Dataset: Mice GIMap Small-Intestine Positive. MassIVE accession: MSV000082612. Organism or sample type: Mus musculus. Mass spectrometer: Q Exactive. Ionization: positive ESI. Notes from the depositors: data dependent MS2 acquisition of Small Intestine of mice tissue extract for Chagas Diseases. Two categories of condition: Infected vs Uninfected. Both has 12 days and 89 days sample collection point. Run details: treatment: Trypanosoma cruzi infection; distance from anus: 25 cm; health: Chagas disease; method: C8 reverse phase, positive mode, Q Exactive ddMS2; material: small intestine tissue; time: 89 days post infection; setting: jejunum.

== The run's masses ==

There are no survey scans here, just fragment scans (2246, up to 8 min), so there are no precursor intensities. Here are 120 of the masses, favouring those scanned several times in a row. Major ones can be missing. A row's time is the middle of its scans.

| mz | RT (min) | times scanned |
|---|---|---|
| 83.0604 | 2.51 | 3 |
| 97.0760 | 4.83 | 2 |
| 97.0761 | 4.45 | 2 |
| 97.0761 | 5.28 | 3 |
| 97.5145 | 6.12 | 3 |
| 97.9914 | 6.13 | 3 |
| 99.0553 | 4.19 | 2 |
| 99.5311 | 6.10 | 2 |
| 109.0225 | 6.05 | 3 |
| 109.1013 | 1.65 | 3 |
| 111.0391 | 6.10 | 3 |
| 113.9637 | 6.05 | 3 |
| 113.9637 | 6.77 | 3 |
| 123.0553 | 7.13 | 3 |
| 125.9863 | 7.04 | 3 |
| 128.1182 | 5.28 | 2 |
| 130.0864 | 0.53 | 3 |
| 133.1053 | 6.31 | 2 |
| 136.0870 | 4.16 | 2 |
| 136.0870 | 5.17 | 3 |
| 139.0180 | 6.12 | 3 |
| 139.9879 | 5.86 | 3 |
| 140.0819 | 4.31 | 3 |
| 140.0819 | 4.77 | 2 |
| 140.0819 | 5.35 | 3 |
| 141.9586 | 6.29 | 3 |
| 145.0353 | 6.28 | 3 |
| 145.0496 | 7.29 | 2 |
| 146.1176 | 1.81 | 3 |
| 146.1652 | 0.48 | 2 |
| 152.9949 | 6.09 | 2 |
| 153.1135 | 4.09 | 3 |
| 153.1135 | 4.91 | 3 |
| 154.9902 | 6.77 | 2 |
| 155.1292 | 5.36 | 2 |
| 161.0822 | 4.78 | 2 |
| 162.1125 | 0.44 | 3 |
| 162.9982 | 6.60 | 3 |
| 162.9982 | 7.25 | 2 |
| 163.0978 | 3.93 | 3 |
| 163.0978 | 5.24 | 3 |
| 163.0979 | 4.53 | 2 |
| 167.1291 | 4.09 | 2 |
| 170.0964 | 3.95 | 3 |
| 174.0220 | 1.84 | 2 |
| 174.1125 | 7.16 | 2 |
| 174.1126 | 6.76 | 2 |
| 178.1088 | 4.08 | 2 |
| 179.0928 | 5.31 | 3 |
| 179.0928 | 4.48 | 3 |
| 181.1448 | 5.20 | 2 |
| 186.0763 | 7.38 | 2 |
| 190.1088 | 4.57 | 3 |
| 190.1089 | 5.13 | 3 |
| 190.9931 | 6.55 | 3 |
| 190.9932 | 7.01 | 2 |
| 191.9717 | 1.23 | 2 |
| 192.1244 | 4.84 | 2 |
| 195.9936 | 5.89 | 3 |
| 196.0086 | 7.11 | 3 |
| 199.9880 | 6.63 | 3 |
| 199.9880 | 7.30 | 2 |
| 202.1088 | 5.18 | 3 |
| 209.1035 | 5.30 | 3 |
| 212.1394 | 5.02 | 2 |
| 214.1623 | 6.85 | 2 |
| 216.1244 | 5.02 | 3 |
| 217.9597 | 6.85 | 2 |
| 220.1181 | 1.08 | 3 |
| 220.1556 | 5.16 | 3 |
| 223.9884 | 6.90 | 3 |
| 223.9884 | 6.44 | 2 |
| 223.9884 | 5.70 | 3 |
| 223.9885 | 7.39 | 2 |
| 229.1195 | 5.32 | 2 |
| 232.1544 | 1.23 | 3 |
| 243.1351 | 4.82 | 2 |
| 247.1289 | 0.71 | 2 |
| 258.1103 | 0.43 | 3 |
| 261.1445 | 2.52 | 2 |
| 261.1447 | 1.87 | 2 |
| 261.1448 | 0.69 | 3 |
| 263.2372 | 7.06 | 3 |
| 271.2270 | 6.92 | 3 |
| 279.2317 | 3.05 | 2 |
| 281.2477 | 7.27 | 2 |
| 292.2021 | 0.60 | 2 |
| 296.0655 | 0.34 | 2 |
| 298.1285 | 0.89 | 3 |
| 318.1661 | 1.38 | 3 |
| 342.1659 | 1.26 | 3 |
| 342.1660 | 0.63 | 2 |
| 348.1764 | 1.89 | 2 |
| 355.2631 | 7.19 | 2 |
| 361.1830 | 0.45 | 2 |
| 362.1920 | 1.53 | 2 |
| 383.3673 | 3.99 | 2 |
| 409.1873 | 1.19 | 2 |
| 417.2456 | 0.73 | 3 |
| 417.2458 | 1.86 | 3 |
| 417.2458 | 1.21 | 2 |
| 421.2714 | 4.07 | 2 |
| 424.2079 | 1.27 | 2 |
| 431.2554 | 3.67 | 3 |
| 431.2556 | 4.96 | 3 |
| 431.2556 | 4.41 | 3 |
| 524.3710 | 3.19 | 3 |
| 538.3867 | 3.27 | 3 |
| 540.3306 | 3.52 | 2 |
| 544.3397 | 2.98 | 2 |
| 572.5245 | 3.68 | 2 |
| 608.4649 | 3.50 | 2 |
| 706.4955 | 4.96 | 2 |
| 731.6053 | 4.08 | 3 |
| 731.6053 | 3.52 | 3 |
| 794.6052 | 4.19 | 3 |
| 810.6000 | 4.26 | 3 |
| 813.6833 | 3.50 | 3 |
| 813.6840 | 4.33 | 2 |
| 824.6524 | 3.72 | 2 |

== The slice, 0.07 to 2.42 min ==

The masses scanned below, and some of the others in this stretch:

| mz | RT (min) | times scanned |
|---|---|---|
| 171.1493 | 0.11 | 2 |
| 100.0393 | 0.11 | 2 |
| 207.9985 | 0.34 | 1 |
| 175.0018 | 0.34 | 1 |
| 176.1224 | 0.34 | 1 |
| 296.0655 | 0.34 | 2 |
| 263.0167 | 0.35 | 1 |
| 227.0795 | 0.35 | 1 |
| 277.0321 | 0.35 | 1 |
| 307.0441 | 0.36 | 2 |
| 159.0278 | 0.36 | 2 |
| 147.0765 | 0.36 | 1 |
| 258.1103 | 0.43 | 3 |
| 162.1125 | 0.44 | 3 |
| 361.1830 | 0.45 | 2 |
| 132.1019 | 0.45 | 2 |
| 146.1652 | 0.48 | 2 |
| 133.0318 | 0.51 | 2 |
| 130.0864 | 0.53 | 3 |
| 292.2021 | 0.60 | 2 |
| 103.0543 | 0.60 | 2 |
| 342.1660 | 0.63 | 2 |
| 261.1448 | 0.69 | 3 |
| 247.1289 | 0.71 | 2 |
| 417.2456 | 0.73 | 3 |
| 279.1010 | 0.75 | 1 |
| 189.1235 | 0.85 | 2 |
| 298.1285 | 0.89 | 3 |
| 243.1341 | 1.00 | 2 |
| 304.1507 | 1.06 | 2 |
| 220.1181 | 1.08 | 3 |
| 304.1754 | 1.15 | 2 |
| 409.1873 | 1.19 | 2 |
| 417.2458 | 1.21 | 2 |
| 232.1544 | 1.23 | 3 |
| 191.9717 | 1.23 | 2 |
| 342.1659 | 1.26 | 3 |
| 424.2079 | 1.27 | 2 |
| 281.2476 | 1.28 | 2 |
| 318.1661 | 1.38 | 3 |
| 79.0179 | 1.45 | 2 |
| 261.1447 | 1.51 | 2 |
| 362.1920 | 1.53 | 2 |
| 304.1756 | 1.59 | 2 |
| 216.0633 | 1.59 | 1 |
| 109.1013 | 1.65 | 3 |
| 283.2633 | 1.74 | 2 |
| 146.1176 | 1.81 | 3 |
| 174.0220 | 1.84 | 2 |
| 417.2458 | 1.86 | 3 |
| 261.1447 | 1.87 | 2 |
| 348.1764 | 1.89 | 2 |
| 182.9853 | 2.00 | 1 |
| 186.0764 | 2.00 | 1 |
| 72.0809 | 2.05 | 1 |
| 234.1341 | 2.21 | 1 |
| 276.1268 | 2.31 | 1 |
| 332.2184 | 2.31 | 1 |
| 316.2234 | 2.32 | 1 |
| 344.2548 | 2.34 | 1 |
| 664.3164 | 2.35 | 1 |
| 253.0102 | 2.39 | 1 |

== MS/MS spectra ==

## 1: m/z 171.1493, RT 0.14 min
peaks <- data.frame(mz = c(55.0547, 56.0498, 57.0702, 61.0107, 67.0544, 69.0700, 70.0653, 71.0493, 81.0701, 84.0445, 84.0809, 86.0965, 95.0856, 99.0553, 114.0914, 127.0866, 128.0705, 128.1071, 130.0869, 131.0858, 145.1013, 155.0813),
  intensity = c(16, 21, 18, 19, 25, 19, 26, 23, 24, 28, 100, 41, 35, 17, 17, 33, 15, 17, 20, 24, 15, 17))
Ion C9H19N2O+, likely [M+H]+ of C9H18N2O; structure open. A better scan would help confirm this.
Peaks:
55.0547 = C4H7+
56.0498 = C3H6N+
57.0702 = C4H9+
67.0544 = C5H7+
69.0700 = C5H9+
70.0653 = C4H8N+
71.0493 = C4H7O+
81.0701 = C6H9+
84.0445 = C4H6NO+
84.0809 = C5H10N+
86.0965 = C5H12N+
95.0856 = C7H11+
99.0553 = C4H7N2O+
114.0914 = C6H12NO+
127.0866 = C6H11N2O+
128.1071 = C7H14NO+

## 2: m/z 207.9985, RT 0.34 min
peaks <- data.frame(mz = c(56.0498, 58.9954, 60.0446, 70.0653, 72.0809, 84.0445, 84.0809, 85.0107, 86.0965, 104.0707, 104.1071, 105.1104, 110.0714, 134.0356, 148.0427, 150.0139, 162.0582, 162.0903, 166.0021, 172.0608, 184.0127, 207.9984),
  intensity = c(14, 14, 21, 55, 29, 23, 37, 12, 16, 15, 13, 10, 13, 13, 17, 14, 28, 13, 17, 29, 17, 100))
No formula scored well. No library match.

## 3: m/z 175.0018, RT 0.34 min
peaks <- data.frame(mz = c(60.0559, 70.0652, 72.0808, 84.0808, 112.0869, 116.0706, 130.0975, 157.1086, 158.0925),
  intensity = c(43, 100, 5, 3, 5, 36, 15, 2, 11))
Tentative composition C5H4KN4O+. This ion alone may not settle the call. Some main peaks are unassigned, so the spectrum may be mixed.

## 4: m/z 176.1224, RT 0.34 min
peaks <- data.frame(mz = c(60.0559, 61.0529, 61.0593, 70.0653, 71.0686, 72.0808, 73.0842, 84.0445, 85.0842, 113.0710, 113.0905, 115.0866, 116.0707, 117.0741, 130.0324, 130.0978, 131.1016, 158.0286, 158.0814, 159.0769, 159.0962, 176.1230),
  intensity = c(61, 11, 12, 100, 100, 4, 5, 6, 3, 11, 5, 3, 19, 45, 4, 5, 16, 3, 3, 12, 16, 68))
Ion formula C6H15N4O2+; adduct and structure open. Class: Carboxylic acids and derivatives. The selected precursor is its M+1 isotope peak.

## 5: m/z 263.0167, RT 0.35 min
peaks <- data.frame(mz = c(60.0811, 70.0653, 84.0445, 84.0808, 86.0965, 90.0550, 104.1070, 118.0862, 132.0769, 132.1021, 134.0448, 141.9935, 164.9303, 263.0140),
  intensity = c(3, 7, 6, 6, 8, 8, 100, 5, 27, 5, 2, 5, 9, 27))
By mass alone: 84.0445 C4H6NO+. No formula scored well. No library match.

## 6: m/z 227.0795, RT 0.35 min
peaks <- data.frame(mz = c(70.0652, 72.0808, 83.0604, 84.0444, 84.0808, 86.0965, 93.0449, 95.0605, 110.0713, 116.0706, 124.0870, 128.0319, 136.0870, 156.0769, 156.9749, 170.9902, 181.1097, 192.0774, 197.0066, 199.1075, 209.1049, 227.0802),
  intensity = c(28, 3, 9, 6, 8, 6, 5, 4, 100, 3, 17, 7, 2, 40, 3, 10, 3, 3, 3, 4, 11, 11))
Ion formula C11H12N2NaO2+; adduct and structure open. This ion alone may not settle the call.

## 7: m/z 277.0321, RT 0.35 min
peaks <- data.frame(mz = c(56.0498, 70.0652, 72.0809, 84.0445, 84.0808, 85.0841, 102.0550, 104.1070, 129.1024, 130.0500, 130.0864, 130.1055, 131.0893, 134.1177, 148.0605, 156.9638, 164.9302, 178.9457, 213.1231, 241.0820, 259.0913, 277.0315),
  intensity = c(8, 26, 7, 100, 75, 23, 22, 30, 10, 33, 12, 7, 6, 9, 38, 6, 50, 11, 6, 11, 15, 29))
Reads as inorganic or metal-containing ion. A better scan would help confirm this.

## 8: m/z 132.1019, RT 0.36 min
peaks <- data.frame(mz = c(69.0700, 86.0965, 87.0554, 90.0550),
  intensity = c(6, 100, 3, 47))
[M+H]+ of C6H13NO2; a weak lead is Leucine, CC(C)CC(N)C(=O)O or something close to it. Class: Carboxylic acids and derivatives.
Peaks:
69.0700 = C5H9+
86.0965 = C5H12N+
90.0550 = C3H8NO2+

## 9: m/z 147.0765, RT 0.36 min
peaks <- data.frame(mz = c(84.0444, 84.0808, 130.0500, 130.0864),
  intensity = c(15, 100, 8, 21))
Ion formula C5H11N2O3+; adduct and structure open.

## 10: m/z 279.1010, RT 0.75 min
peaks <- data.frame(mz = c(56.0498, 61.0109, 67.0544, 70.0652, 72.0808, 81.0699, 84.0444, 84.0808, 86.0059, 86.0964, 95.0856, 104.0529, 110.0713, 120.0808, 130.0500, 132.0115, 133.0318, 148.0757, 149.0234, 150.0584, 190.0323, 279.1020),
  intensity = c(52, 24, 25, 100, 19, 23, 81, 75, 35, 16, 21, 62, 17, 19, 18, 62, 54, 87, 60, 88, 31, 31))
[M+H]+ of C10H18N2O5S; best candidate, uncertain: gamma-Glutamylmethionine, CSCCC(NC(=O)CCC(N)C(=O)O)C(=O)O. Class: Carboxylic acids and derivatives.
Peaks:
56.0498 = C3H6N+
61.0109 = C2H5S+
67.0544 = C5H7+
70.0652 = C4H8N+
72.0808 = C4H10N+
81.0699 = C6H9+
84.0444 = C4H6NO+
84.0808 = C5H10N+
86.0059 = C3H4NS+
86.0964 = C5H12N+
95.0856 = C7H11+
104.0529 = C4H10NS+
120.0808 = C8H10N+
130.0500 = C5H8NO3+
132.0115 = C4H6NO2S+
133.0318 = C5H9O2S+
148.0757 = C9H10NO+
149.0234 = C8H5O3+
150.0584 = C5H12NO2S+
190.0323 = C10H8NOS+
279.1020 = C10H19N2O5S+ precursor
Ranked candidates for C10H18N2O5S [M+H]+:
gamma-Glutamylmethionine, CSCCC(NC(=O)CCC(N)C(=O)O)C(=O)O: 0.58
other: 0.42

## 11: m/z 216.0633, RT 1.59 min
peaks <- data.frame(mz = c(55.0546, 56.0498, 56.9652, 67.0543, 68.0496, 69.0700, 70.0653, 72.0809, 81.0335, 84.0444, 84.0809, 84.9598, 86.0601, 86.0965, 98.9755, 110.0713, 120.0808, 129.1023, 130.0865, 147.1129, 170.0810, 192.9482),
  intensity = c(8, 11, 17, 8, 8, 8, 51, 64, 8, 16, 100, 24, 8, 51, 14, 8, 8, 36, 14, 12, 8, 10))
Tentative composition C10H11NNaO3+. This ion alone may not settle the call.

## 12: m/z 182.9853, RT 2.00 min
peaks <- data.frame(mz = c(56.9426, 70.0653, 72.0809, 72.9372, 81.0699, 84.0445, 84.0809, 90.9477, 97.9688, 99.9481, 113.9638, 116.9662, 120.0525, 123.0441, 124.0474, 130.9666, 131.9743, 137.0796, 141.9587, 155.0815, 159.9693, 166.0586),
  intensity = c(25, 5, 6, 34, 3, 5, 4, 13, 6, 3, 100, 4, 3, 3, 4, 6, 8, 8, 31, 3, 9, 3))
Reads as inorganic or metal-containing ion.

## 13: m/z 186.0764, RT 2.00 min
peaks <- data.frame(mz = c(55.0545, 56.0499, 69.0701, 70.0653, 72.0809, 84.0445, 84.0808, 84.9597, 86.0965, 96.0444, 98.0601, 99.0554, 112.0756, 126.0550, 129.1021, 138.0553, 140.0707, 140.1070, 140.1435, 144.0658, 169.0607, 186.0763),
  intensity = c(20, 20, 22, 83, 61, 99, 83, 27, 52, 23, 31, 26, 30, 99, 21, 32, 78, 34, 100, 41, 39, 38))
Ion formula C8H12NO4+; adduct and structure open.
Peaks:
55.0545 = C4H7+
56.0499 = C3H6N+
69.0701 = C5H9+
70.0653 = C4H8N+
72.0809 = C4H10N+
84.0445 = C4H6NO+
84.0808 = C5H10N+
86.0965 = C5H12N+
96.0444 = C5H6NO+
98.0601 = C5H8NO+
112.0756 = C6H10NO+
126.0550 = C6H8NO2+
138.0553 = C7H8NO2+
140.0707 = C7H10NO2+
144.0658 = C6H10NO3+
186.0763 = C8H12NO4+ precursor
Ranked candidates:
CC(=O)NC1C2OCC(O2)C(O)C1O as [M+H-H2O]+: 0.08
N-Acetyl-D-Mannosamine, CC(=O)NC(C=O)C(O)C(O)C(O)CO as [M+H-2H2O]+: 0.03
other: 0.89

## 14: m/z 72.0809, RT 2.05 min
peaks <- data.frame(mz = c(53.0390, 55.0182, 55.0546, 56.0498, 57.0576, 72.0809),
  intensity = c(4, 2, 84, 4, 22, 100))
Ion formula C4H10N+; adduct and structure open.
Peaks:
55.0546 = C4H7+
56.0498 = C3H6N+
72.0809 = C4H10N+ precursor

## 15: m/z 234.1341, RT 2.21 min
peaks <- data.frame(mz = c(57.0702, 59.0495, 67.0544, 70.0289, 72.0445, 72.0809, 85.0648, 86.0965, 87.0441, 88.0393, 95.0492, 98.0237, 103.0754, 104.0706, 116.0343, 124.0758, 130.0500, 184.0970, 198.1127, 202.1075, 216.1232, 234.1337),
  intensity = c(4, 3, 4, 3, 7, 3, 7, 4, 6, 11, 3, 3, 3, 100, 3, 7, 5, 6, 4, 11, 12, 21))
[M+H]+ of C10H19NO5; best candidate, uncertain: Methyl pantothenate, COC(=O)CCNC(=O)C(O)C(C)(C)CO. Class: Carboxylic acids and derivatives.
Peaks:
67.0544 = C5H7+
72.0445 = C3H6NO+
85.0648 = C5H9O+
87.0441 = C4H7O2+
88.0393 = C3H6NO2+
104.0706 = C4H10NO2+
124.0758 = C7H10NO+
130.0500 = C5H8NO3+
184.0970 = C9H14NO3+
202.1075 = C9H16NO4+
216.1232 = C10H18NO4+
234.1337 = C10H20NO5+ precursor
Ranked candidates for C10H19NO5 [M+H]+:
Methyl pantothenate, COC(=O)CCNC(=O)C(O)C(C)(C)CO: 0.64
other: 0.36

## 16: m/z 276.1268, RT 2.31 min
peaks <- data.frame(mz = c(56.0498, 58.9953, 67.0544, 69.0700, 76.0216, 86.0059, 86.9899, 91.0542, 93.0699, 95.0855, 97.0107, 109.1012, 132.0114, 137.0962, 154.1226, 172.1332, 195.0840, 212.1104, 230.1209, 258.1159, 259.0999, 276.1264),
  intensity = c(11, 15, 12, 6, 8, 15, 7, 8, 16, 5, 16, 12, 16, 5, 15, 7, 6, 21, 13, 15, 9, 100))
[M+H]+ of C12H21NO4S; best candidate, uncertain: 2-(7-carboxyheptyl)-1,3-thiazolidine-4-carboxylic acid, O=C(O)CCCCCCCC1NC(C(=O)O)CS1. Class: Carboxylic acids and derivatives.
Peaks:
56.0498 = C3H6N+
58.9953 = C2H3S+
67.0544 = C5H7+
69.0700 = C5H9+
76.0216 = C2H6NS+
86.0059 = C3H4NS+
86.9899 = C3H3OS+
91.0542 = C7H7+
93.0699 = C7H9+
95.0855 = C7H11+
97.0107 = C5H5S+
109.1012 = C8H13+
132.0114 = C4H6NO2S+
137.0962 = C9H13O+
154.1226 = C9H16NO+
172.1332 = C9H18NO2+
195.0840 = C11H15OS+
212.1104 = C11H18NOS+
230.1209 = C11H20NO2S+
258.1159 = C12H20NO3S+
259.0999 = C12H19O4S+
276.1264 = C12H22NO4S+ precursor
Ranked candidates for C12H21NO4S [M+H]+:
2-(7-carboxyheptyl)-1,3-thiazolidine-4-carboxylic acid, O=C(O)CCCCCCCC1NC(C(=O)O)CS1: 0.68
other: 0.32

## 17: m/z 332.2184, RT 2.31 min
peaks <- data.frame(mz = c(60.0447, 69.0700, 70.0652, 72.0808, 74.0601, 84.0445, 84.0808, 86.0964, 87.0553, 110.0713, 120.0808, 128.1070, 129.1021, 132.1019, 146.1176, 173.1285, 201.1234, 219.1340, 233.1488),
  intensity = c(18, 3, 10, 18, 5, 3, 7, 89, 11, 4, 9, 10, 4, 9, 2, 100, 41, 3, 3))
Ion C15H30N3O5+, likely [M+H]+ of C15H29N3O5; structure open. Class: Carboxylic acids and derivatives.
Peaks:
60.0447 = C2H6NO+
70.0652 = C4H8N+
72.0808 = C4H10N+
74.0601 = C3H8NO+
84.0808 = C5H10N+
86.0964 = C5H12N+
87.0553 = C3H7N2O+
110.0713 = C5H8N3+
120.0808 = C8H10N+
128.1070 = C7H14NO+
132.1019 = C6H14NO2+
173.1285 = C8H17N2O2+
201.1234 = C9H17N2O3+
Ranked candidates for C15H29N3O5 [M+H]+:
Ser-Ile-Ile, CCC(C)C(NC(=O)C(NC(=O)C(N)CO)C(C)CC)C(=O)O: 0.16
Ser-Ile-Leu, CCC(C)C(NC(=O)C(N)CO)C(=O)NC(CC(C)C)C(=O)O: 0.10
Ser-Leu-Leu, CC(C)CC(NC(=O)C(CC(C)C)NC(=O)C(N)CO)C(=O)O: 0.04
Ser-Leu-Ile, CCC(C)C(NC(=O)C(CC(C)C)NC(=O)C(N)CO)C(=O)O: 0.04
other: 0.66

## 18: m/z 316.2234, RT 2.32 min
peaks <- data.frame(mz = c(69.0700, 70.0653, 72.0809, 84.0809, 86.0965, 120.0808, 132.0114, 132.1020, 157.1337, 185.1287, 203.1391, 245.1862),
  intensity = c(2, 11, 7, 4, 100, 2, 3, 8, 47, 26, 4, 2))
[M+H]+ of C15H29N3O4; a weak lead is Ala-Leu-Ile, CCC(C)C(NC(=O)C(CC(C)C)NC(=O)C(C)N)C(=O)O or something close to it.
Peaks:
70.0653 = C4H8N+
72.0809 = C4H10N+
84.0809 = C5H10N+
86.0965 = C5H12N+
132.1020 = C6H14NO2+
157.1337 = C8H17N2O+
185.1287 = C9H17N2O2+
203.1391 = C9H19N2O3+

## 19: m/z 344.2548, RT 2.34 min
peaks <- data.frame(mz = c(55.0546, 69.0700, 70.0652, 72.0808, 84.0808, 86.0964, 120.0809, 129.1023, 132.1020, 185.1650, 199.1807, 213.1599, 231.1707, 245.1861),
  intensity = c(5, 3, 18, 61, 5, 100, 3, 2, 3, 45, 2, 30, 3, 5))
Ion C17H34N3O4+, likely [M+H]+ of C17H33N3O4; structure open. Class: Polypeptides.
Peaks:
55.0546 = C4H7+
70.0652 = C4H8N+
72.0808 = C4H10N+
84.0808 = C5H10N+
86.0964 = C5H12N+
185.1650 = C10H21N2O+
213.1599 = C11H21N2O2+
245.1861 = C12H25N2O3+
Ranked candidates for C17H33N3O4 [M+H]+:
Val-Ile-Ile, CCC(C)C(NC(=O)C(NC(=O)C(N)C(C)C)C(C)CC)C(=O)O: 0.06
Val-Ile-Leu, CCC(C)C(NC(=O)C(N)C(C)C)C(=O)NC(CC(C)C)C(=O)O: 0.04
Val-Leu-Ile, CCC(C)C(NC(=O)C(CC(C)C)NC(=O)C(N)C(C)C)C(=O)O: 0.03
other: 0.87

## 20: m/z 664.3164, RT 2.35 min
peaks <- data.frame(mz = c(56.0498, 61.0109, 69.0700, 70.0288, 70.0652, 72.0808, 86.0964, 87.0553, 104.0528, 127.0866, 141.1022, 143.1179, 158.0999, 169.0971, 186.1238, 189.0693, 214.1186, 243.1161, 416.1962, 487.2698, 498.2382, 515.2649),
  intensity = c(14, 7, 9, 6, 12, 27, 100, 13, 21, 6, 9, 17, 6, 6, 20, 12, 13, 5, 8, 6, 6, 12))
Ion C27H50N7O8S2+, likely [M+H]+ of C27H49N7O8S2; structure open. Class: Carboxylic acids and derivatives.
Peaks:
56.0498 = C3H6N+
61.0109 = C2H5S+
69.0700 = C5H9+
70.0288 = C3H4NO+
70.0652 = C4H8N+
72.0808 = C4H10N+
86.0964 = C5H12N+
87.0553 = C3H7N2O+
104.0528 = C4H10NS+
127.0866 = C6H11N2O+
141.1022 = C7H13N2O+
143.1179 = C7H15N2O+
158.0999 = C8H16NS+
169.0971 = C8H13N2O2+
186.1238 = C8H16N3O2+
214.1186 = C9H16N3O3+
416.1962 = C17H30N5O5S+
487.2698 = C21H39N6O5S+
498.2382 = C22H36N5O6S+
515.2649 = C22H39N6O6S+
Ranked candidates for C27H49N7O8S2 [M+H]+:
CCC(C)C(NC(=O)CNC(=O)C(N)CCSC)C(=O)NC(CC(N)=O)C(=O)NC(C(=O)NC(CCSC)C(=O)O)C(C)C (in silico): 0.12
other: 0.88

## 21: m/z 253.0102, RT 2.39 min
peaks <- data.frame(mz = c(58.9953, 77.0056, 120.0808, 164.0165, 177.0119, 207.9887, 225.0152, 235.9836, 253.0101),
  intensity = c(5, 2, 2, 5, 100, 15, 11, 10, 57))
[M+H]+ of C10H8N2O2S2; best candidate, uncertain: Oc1ccc2nc(C3=NC(O)CS3)sc2c1. Class: Benzothiazoles.
Peaks:
58.9953 = C2H3S+
164.0165 = C8H6NOS+
177.0119 = C8H5N2OS+
207.9887 = C9H6NOS2+
225.0152 = C9H9N2OS2+
235.9836 = C10H6NO2S2+
253.0101 = C10H9N2O2S2+ precursor
Ranked candidates for C10H8N2O2S2 [M+H]+:
Oc1ccc2nc(C3=NC(O)CS3)sc2c1: 0.63
Oc1cccc2sc(C3=NC(O)CS3)nc12 (in silico): 0.03
other: 0.34

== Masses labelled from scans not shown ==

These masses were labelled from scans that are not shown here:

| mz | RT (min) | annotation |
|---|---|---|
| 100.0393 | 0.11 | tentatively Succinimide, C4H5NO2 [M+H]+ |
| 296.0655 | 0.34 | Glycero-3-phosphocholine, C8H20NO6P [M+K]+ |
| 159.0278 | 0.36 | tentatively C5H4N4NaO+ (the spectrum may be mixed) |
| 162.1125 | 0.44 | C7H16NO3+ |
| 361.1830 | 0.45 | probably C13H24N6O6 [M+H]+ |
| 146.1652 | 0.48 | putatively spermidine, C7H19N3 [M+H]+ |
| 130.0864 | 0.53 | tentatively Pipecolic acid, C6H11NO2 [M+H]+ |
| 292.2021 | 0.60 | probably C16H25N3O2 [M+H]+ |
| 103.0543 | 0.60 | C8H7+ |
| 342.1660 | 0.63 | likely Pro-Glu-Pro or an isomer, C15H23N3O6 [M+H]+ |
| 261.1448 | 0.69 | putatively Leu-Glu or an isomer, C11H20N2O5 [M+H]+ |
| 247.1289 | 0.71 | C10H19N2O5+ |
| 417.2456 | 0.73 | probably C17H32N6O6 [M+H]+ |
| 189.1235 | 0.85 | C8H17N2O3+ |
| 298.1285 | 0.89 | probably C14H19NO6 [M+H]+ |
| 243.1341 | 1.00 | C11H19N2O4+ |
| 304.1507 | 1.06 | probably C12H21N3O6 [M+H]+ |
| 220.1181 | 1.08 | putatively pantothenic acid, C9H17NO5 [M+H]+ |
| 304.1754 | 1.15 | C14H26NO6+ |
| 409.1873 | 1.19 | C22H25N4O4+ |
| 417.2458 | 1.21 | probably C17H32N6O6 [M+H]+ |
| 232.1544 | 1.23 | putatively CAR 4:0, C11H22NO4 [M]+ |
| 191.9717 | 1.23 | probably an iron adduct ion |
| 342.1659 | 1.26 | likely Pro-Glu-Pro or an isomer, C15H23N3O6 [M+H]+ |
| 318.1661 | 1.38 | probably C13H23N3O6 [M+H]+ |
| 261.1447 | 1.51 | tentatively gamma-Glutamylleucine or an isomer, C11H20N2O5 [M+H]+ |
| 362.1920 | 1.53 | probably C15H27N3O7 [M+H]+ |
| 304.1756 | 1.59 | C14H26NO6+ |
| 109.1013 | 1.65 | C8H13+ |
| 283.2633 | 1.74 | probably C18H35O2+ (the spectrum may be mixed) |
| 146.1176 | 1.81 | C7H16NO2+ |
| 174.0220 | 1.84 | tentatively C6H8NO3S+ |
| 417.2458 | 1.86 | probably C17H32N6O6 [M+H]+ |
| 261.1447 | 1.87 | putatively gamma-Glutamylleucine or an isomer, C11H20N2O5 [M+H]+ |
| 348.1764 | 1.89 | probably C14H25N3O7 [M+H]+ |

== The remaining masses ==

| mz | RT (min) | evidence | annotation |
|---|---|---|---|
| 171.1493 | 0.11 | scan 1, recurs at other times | probably C9H18N2O [M+H]+ (perhaps background, or a peak's tail) |
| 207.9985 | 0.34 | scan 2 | no label |
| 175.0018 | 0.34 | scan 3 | tentatively C5H4KN4O+ (the spectrum may be mixed) |
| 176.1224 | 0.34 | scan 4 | perhaps an isotope peak of C6H15N4O2+ |
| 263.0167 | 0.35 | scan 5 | no label |
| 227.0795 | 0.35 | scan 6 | probably C11H12N2NaO2+ |
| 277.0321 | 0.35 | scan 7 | probably an inorganic or metal-containing ion |
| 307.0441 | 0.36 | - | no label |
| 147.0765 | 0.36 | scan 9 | probably C5H11N2O3+ |
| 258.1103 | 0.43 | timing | probably [M+H]+ of the molecule that gives 296.0655 (Glycero-3-phosphocholine) |
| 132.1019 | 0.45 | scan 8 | tentatively Leucine or an isomer, C6H13NO2 [M+H]+ |
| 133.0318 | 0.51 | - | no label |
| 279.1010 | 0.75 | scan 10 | tentatively gamma-Glutamylmethionine, C10H18N2O5S [M+H]+ |
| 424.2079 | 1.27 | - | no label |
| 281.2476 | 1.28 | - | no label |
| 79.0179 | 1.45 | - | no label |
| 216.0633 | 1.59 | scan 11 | tentatively C10H11NNaO3+ |
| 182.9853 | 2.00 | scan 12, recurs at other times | probably an inorganic or metal-containing ion (perhaps background, or a peak's tail) |
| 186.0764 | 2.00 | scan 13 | C8H12NO4+ |
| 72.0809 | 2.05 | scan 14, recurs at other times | C4H10N+ (perhaps background, or a peak's tail) |
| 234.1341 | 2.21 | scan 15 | tentatively Methyl pantothenate, C10H19NO5 [M+H]+ |
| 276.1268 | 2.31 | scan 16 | tentatively 2-(7-carboxyheptyl)-1,3-thiazolidine-4-carboxylic acid, C12H21NO4S [M+H]+ |
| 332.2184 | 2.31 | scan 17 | probably C15H29N3O5 [M+H]+ |
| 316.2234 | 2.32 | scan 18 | tentatively Ala-Leu-Ile or an isomer, C15H29N3O4 [M+H]+ |
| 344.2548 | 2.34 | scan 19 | probably C17H33N3O4 [M+H]+ |
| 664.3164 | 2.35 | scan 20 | probably C27H49N7O8S2 [M+H]+ |
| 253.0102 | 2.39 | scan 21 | tentatively Oc1ccc2nc(C3=NC(O)CS3)sc2c1, C10H8N2O2S2 [M+H]+ |

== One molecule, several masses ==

- At 0.34 min, 2 masses probably come from one molecule, Glycero-3-phosphocholine (C8H20NO6P): 296.0655 [M+K]+ and 258.1103 [M+H]+.